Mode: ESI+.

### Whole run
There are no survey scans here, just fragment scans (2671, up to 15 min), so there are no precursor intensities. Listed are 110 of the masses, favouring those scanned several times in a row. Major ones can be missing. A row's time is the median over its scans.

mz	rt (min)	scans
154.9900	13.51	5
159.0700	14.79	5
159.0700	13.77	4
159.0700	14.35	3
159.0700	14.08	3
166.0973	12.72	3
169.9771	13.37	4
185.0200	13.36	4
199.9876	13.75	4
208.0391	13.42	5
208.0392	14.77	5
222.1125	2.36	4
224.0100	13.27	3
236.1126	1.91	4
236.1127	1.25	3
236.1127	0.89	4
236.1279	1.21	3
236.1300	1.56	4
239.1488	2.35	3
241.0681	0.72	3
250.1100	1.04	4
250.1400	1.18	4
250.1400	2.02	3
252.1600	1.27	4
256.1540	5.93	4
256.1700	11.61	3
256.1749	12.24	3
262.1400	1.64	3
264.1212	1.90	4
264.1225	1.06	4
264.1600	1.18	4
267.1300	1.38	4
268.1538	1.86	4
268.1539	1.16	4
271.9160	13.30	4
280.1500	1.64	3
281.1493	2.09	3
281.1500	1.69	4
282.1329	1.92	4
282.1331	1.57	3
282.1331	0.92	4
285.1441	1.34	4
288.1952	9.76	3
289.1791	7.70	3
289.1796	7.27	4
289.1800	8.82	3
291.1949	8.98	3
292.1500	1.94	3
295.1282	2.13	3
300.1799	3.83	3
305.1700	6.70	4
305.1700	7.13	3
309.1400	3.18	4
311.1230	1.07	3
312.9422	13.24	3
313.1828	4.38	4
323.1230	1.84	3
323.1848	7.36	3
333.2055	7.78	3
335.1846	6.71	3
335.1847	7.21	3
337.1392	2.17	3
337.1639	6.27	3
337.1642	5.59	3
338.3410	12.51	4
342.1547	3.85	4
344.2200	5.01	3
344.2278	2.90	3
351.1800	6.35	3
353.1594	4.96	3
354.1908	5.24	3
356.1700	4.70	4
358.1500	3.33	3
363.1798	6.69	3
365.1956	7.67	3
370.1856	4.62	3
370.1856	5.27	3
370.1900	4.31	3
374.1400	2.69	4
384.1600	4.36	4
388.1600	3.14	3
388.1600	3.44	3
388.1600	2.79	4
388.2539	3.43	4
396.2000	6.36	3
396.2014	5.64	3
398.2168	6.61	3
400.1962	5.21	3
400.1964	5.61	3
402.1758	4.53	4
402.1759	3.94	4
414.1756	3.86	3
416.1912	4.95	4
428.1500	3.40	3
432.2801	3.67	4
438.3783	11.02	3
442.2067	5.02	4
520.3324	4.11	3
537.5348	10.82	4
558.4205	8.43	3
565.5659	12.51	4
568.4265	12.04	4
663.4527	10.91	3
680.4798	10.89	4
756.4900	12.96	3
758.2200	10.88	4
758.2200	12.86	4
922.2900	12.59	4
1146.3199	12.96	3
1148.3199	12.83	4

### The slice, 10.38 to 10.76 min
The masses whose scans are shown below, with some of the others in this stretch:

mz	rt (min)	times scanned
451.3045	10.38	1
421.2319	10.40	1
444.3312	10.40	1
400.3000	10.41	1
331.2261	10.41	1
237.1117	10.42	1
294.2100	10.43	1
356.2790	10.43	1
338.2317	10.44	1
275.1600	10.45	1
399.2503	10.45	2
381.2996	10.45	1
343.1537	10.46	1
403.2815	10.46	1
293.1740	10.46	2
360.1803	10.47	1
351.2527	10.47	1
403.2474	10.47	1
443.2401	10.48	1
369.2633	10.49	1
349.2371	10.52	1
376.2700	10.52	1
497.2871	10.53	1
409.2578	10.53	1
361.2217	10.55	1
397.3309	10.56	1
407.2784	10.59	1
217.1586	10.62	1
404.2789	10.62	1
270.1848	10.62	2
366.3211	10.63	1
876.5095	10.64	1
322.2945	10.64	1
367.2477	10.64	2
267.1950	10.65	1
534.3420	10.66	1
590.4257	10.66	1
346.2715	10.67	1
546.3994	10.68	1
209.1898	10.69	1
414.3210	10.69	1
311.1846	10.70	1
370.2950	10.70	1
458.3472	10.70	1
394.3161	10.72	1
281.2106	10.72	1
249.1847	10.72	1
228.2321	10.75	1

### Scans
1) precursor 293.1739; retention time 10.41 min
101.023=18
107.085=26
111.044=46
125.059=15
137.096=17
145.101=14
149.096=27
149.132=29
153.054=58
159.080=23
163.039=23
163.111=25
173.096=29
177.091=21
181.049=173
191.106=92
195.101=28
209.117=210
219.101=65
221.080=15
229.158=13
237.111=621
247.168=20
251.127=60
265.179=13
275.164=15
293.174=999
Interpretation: The ion is C17H25O4+.
Peak assignments: 293.174: precursor; 251.127: C14H19O4+ (loss of C3H6); 237.111: C13H17O4+ (loss of C4H8); 219.101: C13H15O3+ (loss of C4H10O); 209.117: C12H17O3+ (loss of C5H8O); 195.101: C11H15O3+ (loss of C6H10O); 191.106: C12H15O2+; 181.049: C9H9O4+; 173.096: C12H13O+; 153.054: C8H9O3+; 149.132: C11H17+; 149.096: C10H13O+; 111.044: C6H7O2+; 107.085: C8H11+

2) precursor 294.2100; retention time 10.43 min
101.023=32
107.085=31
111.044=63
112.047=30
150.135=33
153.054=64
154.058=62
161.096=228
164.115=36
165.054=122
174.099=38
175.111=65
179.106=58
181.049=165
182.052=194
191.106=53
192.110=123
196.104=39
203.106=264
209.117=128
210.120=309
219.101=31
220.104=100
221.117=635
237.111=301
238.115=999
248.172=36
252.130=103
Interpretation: No confident formula. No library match.

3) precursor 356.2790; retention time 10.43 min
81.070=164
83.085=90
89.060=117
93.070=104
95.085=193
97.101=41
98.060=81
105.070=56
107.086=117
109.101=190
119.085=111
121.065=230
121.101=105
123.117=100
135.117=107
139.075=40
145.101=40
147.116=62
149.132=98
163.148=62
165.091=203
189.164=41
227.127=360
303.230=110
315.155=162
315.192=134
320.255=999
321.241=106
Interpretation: The ion is C20H38NO4+. A better scan would help confirm this.
Peak assignments: 321.241: C20H33O3+ (loss of H2O + NH3); 227.127: C12H19O4+; 189.164: C14H21+; 165.091: C10H13O2+; 163.148: C12H19+; 149.132: C11H17+; 147.116: C11H15+; 135.117: C10H15+; 123.117: C9H15+; 121.065: C8H9O+; 119.085: C9H11+; 109.101: C8H13+; 107.086: C8H11+; 105.070: C8H9+; 97.101: C7H13+; 95.085: C7H11+; 93.070: C7H9+; 83.085: C6H11+; 81.070: C6H9+

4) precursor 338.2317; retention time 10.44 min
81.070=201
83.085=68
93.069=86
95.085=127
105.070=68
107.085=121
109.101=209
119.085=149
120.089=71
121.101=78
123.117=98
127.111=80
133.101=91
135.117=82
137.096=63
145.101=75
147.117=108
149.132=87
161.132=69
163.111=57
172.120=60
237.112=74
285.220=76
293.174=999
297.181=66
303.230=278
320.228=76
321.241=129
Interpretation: Best ion formula, uncertain: C19H32NO4+. A better scan would help confirm this.
Peak assignments: 293.174: C17H25O4+ (loss of C2H7N); 237.112: C13H17O4+; 163.111: C11H15O+; 161.132: C12H17+; 149.132: C11H17+; 147.117: C11H15+; 137.096: C9H13O+; 135.117: C10H15+; 127.111: C8H15O+; 123.117: C9H15+; 119.085: C9H11+; 109.101: C8H13+; 107.085: C8H11+; 105.070: C8H9+; 95.085: C7H11+; 93.069: C7H9+; 83.085: C6H11+; 81.070: C6H9+

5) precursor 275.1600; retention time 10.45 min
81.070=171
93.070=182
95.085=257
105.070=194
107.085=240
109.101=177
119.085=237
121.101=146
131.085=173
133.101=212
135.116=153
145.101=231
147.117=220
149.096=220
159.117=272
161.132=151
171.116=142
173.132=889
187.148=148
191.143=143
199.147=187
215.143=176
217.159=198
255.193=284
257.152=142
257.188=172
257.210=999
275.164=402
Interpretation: Low-mass fragments fit 161.132 C12H17+, 149.096 C10H13O+, 147.117 C11H15+, 135.116 C10H15+, 119.085 C9H11+, 109.101 C8H13+, 107.085 C8H11+, 105.070 C8H9+, 95.085 C7H11+, 93.070 C7H9+, 81.070 C6H9+. No confident formula. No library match.

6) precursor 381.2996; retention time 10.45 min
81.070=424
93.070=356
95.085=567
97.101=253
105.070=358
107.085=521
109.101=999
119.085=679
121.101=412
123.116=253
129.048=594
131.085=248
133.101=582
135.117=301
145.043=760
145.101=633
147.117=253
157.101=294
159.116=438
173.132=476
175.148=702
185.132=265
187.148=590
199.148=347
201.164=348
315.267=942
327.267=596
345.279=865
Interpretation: The ion is C23H41O4+.
Peak assignments: 345.279: C23H37O2+ (loss of 2 H2O); 327.267: C23H35O+ (loss of 3 H2O); 315.267: C22H35O+; 201.164: C15H21+; 199.148: C15H19+; 187.148: C14H19+; 185.132: C14H17+; 175.148: C13H19+; 173.132: C13H17+; 157.101: C12H13+; 147.117: C11H15+; 135.117: C10H15+; 131.085: C10H11+; 123.116: C9H15+; 119.085: C9H11+; 109.101: C8H13+; 107.085: C8H11+; 105.070: C8H9+; 97.101: C7H13+; 95.085: C7H11+; 93.070: C7H9+; 81.070: C6H9+

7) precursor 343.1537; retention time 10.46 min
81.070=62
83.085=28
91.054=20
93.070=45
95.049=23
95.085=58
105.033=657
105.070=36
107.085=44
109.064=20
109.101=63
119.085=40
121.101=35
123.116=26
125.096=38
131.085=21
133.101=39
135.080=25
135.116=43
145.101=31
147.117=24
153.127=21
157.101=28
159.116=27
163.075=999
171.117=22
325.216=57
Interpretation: The ion is C20H23O5+. Class: Benzene and substituted derivatives.
Peak assignments: 163.075: C10H11O2+; 135.116: C10H15+; 119.085: C9H11+; 109.101: C8H13+; 107.085: C8H11+; 105.033: C7H5O+; 95.085: C7H11+; 93.070: C7H9+; 81.070: C6H9+

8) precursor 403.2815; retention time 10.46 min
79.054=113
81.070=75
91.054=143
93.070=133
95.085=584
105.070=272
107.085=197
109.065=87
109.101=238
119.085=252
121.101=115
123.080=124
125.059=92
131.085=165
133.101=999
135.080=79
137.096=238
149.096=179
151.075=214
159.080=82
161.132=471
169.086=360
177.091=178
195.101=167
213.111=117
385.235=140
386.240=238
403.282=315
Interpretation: Low-mass fragments fit 161.132 C12H17+, 149.096 C10H13O+, 137.096 C9H13O+, 135.080 C9H11O+, 131.085 C10H11+, 125.059 C7H9O2+, 123.080 C8H11O+, 119.085 C9H11+, 109.101 C8H13+, 109.065 C7H9O+, 107.085 C8H11+, 105.070 C8H9+, 95.085 C7H11+, 93.070 C7H9+, 91.054 C7H7+, 81.070 C6H9+, 79.054 C6H7+. Ranked ion formulas (unconfirmed): C23H40NaO4+ 0.11. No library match.

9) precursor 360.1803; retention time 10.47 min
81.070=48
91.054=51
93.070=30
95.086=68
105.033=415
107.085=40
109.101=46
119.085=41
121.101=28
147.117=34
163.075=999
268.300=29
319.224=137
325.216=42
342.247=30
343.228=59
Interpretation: C20H26NO5+; most likely C20H22O5 as [M+NH4]+. No structure assigned. Class: Benzene and substituted derivatives.
Peak assignments: 163.075: C10H11O2+; 119.085: C9H11+; 109.101: C8H13+; 105.033: C7H5O+; 95.086: C7H11+; 91.054: C7H7+; 81.070: C6H9+

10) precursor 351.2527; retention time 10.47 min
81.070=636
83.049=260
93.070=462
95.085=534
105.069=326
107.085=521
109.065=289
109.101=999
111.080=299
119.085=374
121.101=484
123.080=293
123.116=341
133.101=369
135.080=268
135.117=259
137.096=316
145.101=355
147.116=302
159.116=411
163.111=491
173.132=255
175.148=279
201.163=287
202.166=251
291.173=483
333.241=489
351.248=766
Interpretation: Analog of 5-(1,2,4a,5-tetramethyl-7-oxo-3,4,8,8a-tetrahydro-2H-naphthalen-1-yl)-3-methylpentanoic acid (CC1=CC(=O)CC2C1(C)CCC(C)C2(C)CCC(C)CC(=O)O); mass difference +30.0106, +CH2O. Ion C21H35O4+, neutral C21H34O4. The formula is firmer than the structure.
Peak assignments: 351.248: precursor; 201.163: C15H21+; 173.132: C13H17+; 163.111: C11H15O+; 147.116: C11H15+; 137.096: C9H13O+; 135.117: C10H15+; 135.080: C9H11O+; 123.116: C9H15+; 123.080: C8H11O+; 119.085: C9H11+; 111.080: C7H11O+; 109.101: C8H13+; 109.065: C7H9O+; 107.085: C8H11+; 105.069: C8H9+; 95.085: C7H11+; 93.070: C7H9+; 83.049: C5H7O+; 81.070: C6H9+

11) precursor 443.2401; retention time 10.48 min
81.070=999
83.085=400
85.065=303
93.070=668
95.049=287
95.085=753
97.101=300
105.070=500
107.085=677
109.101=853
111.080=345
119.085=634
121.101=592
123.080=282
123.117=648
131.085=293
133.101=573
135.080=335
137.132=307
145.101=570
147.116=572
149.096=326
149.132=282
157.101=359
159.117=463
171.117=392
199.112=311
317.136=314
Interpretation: Ranked ion formulas (unconfirmed): C19H40O9P+ 0.82; C24H36NaO6+ 0.13. Top candidate: [M+H]+ of C19H39O9P. Under C19H40O9P+: assigned ions: 317.136 C11H26O8P+, 199.112 C14H15O+, 171.117 C13H15+, 157.101 C12H13+, 149.132 C11H17+, 149.096 C10H13O+, 147.116 C11H15+, 137.132 C10H17+, 135.080 C9H11O+, 131.085 C10H11+, 123.117 C9H15+, 123.080 C8H11O+, 119.085 C9H11+, 111.080 C7H11O+, 109.101 C8H13+, 107.085 C8H11+, 105.070 C8H9+, 97.101 C7H13+, 95.085 C7H11+, 95.049 C6H7O+, 93.070 C7H9+, 85.065 C5H9O+, 83.085 C6H11+, 81.070 C6H9+. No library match.

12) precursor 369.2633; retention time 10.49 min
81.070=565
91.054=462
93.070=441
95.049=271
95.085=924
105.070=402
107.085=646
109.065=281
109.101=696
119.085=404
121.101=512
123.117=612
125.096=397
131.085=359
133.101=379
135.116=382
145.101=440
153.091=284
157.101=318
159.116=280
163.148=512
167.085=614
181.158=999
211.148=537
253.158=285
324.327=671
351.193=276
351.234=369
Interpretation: The ion is C21H37O5+. This ion alone may not settle the call.
Peak assignments: 253.158: C18H21O+; 181.158: C12H21O+; 167.085: C13H11+; 163.148: C12H19+; 157.101: C12H13+; 153.091: C9H13O2+; 135.116: C10H15+; 131.085: C10H11+; 125.096: C8H13O+; 123.117: C9H15+; 119.085: C9H11+; 109.101: C8H13+; 109.065: C7H9O+; 107.085: C8H11+; 105.070: C8H9+; 95.085: C7H11+; 95.049: C6H7O+; 93.070: C7H9+; 91.054: C7H7+; 81.070: C6H9+

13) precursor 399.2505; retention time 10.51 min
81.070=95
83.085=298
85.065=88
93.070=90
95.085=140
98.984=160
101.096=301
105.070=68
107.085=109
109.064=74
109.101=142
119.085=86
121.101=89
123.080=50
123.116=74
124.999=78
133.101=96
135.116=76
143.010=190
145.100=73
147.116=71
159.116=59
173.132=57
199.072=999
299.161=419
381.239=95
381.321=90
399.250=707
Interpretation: [M+H]+ of C18H39O7P, probably Tri(butoxyethyl)phosphate, CCCCOCCOP(=O)(OCCOCCCC)OCCOCCCC. Class: Organic phosphoric acids and derivatives.
Possible structures for C18H39O7P [M+H]+ (probability): Tri(butoxyethyl)phosphate, CCCCOCCOP(=O)(OCCOCCCC)OCCOCCCC (0.83); other (0.17)
Peak assignments: 399.250: precursor; 381.239: C18H38O6P+ (loss of H2O); 299.161: C12H28O6P+ (piece *OP(=O)(OCCOCCCC)OCCOCCCC); 199.072: C6H16O5P+; 173.132: C13H17+; 147.116: C11H15+; 143.010: C2H8O5P+; 135.116: C10H15+; 124.999: C2H6O4P+; 123.116: C9H15+; 123.080: C8H11O+; 119.085: C9H11+; 109.101: C8H13+; 109.064: C7H9O+; 107.085: C8H11+; 105.070: C8H9+; 101.096: C6H13O+ (piece *CCOCCCC); 98.984: H4O4P+; 95.085: C7H11+; 93.070: C7H9+; 85.065: C5H9O+; 83.085: C6H11+; 81.070: C6H9+

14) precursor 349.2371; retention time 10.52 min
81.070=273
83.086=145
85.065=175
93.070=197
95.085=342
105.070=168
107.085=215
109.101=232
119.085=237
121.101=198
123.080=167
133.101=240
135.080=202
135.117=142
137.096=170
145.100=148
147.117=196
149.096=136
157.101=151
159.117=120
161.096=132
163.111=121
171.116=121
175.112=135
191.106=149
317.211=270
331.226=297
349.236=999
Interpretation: The ion is C21H33O4+. A better scan would help confirm this.
Peak assignments: 349.236: precursor; 331.226: C21H31O3+ (loss of H2O); 317.211: C20H29O3+ (loss of CH4O); 191.106: C12H15O2+; 175.112: C12H15O+; 171.116: C13H15+; 163.111: C11H15O+; 161.096: C11H13O+; 157.101: C12H13+; 149.096: C10H13O+; 147.117: C11H15+; 137.096: C9H13O+; 135.117: C10H15+; 135.080: C9H11O+; 123.080: C8H11O+; 119.085: C9H11+; 109.101: C8H13+; 107.085: C8H11+; 105.070: C8H9+; 95.085: C7H11+; 93.070: C7H9+; 85.065: C5H9O+; 83.086: C6H11+; 81.070: C6H9+

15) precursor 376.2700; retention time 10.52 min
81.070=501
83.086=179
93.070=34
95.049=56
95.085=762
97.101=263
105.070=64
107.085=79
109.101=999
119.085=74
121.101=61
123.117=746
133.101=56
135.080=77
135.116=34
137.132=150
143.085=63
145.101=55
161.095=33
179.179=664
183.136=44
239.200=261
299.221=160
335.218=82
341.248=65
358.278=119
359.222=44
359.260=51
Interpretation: C19H38NO6+; most likely C19H34O6 as [M+NH4]+. No structure assigned.
Possible structures for C19H34O6 [M+NH4]+ (probability): (8,10-diacetyloxy-5,7,9-trimethyldecyl) acetate, CC(=O)OCCCCC(C)CC(C)C(OC(C)=O)C(C)COC(C)=O (0.08); 2,2-bis(acetyloxymethyl)undecyl acetate, CCCCCCCCCC(COC(C)=O)(COC(C)=O)COC(C)=O (0.06); CCCCCCCCCCC(OC(C)=O)C(COC(C)=O)OC(C)=O (in silico) (0.03); other (0.83)
Peak assignments: 299.221: C17H31O4+ (loss of C2H7NO2); 239.200: C15H27O2+; 179.179: C13H23+; 143.085: C11H11+; 137.132: C10H17+; 135.080: C9H11O+; 123.117: C9H15+; 119.085: C9H11+; 109.101: C8H13+; 107.085: C8H11+; 105.070: C8H9+; 97.101: C7H13+; 95.085: C7H11+; 95.049: C6H7O+; 83.086: C6H11+; 81.070: C6H9+

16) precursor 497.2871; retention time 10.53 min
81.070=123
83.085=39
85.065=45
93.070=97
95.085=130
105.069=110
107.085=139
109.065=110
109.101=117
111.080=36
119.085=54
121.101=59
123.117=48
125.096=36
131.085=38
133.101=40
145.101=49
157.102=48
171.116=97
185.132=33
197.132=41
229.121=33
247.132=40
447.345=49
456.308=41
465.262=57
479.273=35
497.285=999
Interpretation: Best ion formula, uncertain: C28H42NaO6+.
Peak assignments: 497.285: precursor; 465.262: C27H38NaO5+ (loss of CH4O); 247.132: C15H19O3+; 229.121: C15H17O2+; 197.132: C15H17+; 185.132: C14H17+; 171.116: C13H15+; 131.085: C10H11+; 125.096: C8H13O+; 123.117: C9H15+; 119.085: C9H11+; 111.080: C7H11O+; 109.101: C8H13+; 109.065: C7H9O+; 107.085: C8H11+; 105.069: C8H9+; 95.085: C7H11+; 93.070: C7H9+; 85.065: C5H9O+; 83.085: C6H11+; 81.070: C6H9+

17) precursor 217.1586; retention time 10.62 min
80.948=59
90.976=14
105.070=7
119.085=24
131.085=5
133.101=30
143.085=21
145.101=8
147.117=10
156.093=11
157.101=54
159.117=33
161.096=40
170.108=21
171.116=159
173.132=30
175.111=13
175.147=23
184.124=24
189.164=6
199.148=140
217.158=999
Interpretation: The ion is C15H21O+.
Peak assignments: 217.158: precursor; 199.148: C15H19+ (loss of H2O); 184.124: C14H16+•; 175.147: C13H19+ (loss of C2H2O); 175.111: C12H15O+ (loss of C3H6); 173.132: C13H17+ (loss of C2H4O); 171.116: C13H15+ (loss of C2H6O); 170.108: C13H14+•; 161.096: C11H13O+ (loss of C4H8); 157.101: C12H13+ (loss of C3H8O); 147.117: C11H15+ (loss of C4H6O); 143.085: C11H11+ (loss of C4H10O); 119.085: C9H11+ (loss of C6H10O); 105.070: C8H9+

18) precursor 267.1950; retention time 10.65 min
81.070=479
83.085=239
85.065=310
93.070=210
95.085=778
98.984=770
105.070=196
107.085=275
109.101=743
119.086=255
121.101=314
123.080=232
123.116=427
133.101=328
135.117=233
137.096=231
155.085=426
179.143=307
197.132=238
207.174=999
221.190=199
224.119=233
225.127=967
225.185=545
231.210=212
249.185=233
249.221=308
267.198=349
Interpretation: The ion is C16H27O3+.
Peak assignments: 267.198: precursor; 249.185: C16H25O2+ (loss of H2O); 225.185: C14H25O2+ (loss of C2H2O); 221.190: C15H25O+ (loss of CH2O2); 207.174: C14H23O+ (loss of C2H4O2); 197.132: C15H17+; 179.143: C12H19O+ (loss of C4H8O2); 137.096: C9H13O+; 135.117: C10H15+; 123.116: C9H15+; 123.080: C8H11O+; 119.086: C9H11+; 109.101: C8H13+; 107.085: C8H11+; 105.070: C8H9+; 95.085: C7H11+; 93.070: C7H9+; 85.065: C5H9O+; 83.085: C6H11+; 81.070: C6H9+

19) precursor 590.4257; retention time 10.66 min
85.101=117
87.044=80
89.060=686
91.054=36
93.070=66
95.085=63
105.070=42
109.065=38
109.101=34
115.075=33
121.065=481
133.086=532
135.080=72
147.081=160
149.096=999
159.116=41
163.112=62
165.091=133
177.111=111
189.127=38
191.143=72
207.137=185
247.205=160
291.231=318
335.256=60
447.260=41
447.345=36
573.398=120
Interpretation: Best ion formula, uncertain: C31H60NO9+.
Possible structures for C31H56O9 [M+NH4]+ (probability): CCCCCCCCCc1ccc(OCCOCCOCCOCCOCCOCCOCCOCCO)cc1 (0.27); CCCCCCCCCc1ccccc1OCCOCCOCCOCCOCCOCCOCCOCCO (0.05); CCCCCCC(C)(C)c1ccc(OCCOCCOCCOCCOCCOCCOCCOCCO)cc1 (0.04); other (0.64)
Peak assignments: 573.398: C31H57O9+ (loss of NH3); 447.260: C22H39O9+; 291.231: C19H31O2+; 247.205: C17H27O+; 207.137: C13H19O2+; 191.143: C13H19O+; 165.091: C10H13O2+; 163.112: C11H15O+; 149.096: C10H13O+; 147.081: C10H11O+; 135.080: C9H11O+; 121.065: C8H9O+; 105.070: C8H9+; 95.085: C7H11+; 93.070: C7H9+; 87.044: C4H7O2+; 85.101: C6H13+

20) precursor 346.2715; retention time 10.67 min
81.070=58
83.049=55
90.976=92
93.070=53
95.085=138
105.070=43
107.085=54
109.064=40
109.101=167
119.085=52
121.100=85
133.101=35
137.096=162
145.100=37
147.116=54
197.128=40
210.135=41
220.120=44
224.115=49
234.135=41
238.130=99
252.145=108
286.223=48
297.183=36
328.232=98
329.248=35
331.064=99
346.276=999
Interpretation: The ion is C20H37NNaO2+. This ion alone may not settle the call.
Peak assignments: 147.116: C11H15+; 137.096: C9H13O+; 119.085: C9H11+; 109.101: C8H13+; 109.064: C7H9O+; 107.085: C8H11+; 105.070: C8H9+; 95.085: C7H11+; 93.070: C7H9+; 83.049: C5H7O+; 81.070: C6H9+

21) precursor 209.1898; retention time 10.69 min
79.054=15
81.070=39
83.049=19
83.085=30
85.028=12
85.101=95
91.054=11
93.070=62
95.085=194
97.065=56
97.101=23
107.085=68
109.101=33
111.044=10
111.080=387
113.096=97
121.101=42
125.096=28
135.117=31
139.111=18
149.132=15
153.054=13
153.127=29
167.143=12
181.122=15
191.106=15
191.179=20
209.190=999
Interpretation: The ion is C14H25O+.
Peak assignments: 209.190: precursor; 191.179: C14H23+ (loss of H2O); 153.127: C10H17O+ (loss of C4H8); 139.111: C9H15O+ (loss of C5H10); 135.117: C10H15+ (loss of C4H10O); 125.096: C8H13O+ (loss of C6H12); 113.096: C7H13O+ (loss of C7H12); 111.080: C7H11O+ (loss of C7H14); 109.101: C8H13+; 107.085: C8H11+; 97.101: C7H13+; 97.065: C6H9O+; 95.085: C7H11+; 93.070: C7H9+; 85.101: C6H13+; 83.085: C6H11+; 83.049: C5H7O+; 81.070: C6H9+

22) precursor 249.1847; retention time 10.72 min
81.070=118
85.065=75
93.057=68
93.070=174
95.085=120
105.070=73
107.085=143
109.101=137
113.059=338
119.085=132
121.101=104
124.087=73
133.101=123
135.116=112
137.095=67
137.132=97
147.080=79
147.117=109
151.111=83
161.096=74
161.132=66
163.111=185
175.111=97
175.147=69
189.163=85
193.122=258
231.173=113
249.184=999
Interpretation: The ion is C16H25O2+.
Peak assignments: 249.184: precursor; 231.173: C16H23O+ (loss of H2O); 193.122: C12H17O2+ (loss of C4H8); 189.163: C14H21+ (loss of C2H4O2); 175.147: C13H19+ (loss of C3H6O2); 175.111: C12H15O+ (loss of C4H10O); 163.111: C11H15O+ (loss of C5H10O); 161.132: C12H17+ (loss of C4H8O2); 161.096: C11H13O+ (loss of C5H12O); 151.111: C10H15O+ (loss of C6H10O); 147.117: C11H15+; 147.080: C10H11O+; 137.132: C10H17+; 137.095: C9H13O+; 135.116: C10H15+; 119.085: C9H11+; 113.059: C6H9O2+; 109.101: C8H13+; 107.085: C8H11+; 105.070: C8H9+; 95.085: C7H11+; 93.070: C7H9+; 85.065: C5H9O+; 81.070: C6H9+

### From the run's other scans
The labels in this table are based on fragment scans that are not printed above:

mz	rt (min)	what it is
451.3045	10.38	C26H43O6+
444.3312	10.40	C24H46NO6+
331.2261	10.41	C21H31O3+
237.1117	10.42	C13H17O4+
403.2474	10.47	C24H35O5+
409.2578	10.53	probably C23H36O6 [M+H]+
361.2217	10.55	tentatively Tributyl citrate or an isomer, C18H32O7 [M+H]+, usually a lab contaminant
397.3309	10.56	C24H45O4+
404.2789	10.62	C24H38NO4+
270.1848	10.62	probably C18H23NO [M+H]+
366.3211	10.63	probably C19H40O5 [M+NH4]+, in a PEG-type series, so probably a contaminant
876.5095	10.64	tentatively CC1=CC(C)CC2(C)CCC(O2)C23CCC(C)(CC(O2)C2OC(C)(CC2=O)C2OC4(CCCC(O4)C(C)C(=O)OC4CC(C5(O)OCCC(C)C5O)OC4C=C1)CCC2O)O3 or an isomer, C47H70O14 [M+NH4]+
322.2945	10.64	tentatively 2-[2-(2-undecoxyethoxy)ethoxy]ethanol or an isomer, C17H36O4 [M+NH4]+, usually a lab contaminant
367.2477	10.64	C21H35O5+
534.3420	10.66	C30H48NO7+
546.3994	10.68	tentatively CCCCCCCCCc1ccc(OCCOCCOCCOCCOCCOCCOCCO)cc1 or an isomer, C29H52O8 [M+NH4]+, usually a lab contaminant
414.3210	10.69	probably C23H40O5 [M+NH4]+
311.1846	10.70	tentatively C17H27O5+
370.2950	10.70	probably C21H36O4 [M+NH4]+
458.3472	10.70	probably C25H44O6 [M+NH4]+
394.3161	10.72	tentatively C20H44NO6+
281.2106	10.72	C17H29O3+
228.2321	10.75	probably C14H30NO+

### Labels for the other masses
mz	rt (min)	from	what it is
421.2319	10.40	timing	probably [M+Na]+ of the molecule that gives 399.2503 (likely Tri(butoxyethyl)phosphate), usually a lab contaminant
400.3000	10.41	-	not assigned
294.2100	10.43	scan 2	not assigned
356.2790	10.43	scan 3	probably C20H38NO4+
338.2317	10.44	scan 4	tentatively C19H32NO4+
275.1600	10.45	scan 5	not assigned
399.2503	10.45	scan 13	likely Tri(butoxyethyl)phosphate, C18H39O7P [M+H]+, usually a lab contaminant
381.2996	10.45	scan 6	C23H41O4+
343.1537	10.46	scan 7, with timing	probably [M+H]+ of the molecule that gives 360.1803 (C20H22O5)
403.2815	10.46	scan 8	not assigned
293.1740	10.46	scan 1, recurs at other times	C17H25O4+ (perhaps background, or a peak's tail)
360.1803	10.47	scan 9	probably C20H22O5 [M+NH4]+
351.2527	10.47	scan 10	C21H35O4+
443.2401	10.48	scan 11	not assigned
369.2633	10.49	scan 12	probably C21H37O5+
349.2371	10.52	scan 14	probably C21H33O4+
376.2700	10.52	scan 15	probably C19H34O6 [M+NH4]+
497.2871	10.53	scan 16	tentatively C28H42NaO6+
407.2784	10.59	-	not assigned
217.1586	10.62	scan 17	C15H21O+
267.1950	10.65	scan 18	C16H27O3+
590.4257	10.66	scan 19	tentatively C31H60NO9+
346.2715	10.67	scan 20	probably C20H37NNaO2+
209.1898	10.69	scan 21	C14H25O+
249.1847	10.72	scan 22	C16H25O2+

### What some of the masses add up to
- At 10.45 min, 2 masses probably come from one molecule, likely Tri(butoxyethyl)phosphate (C18H39O7P), usually a lab contaminant: 399.2503 [M+H]+ and 421.2319 [M+Na]+.
- At 10.47 min, 2 masses probably come from one molecule, C20H22O5: 360.1803 [M+NH4]+ and 343.1537 [M+H]+.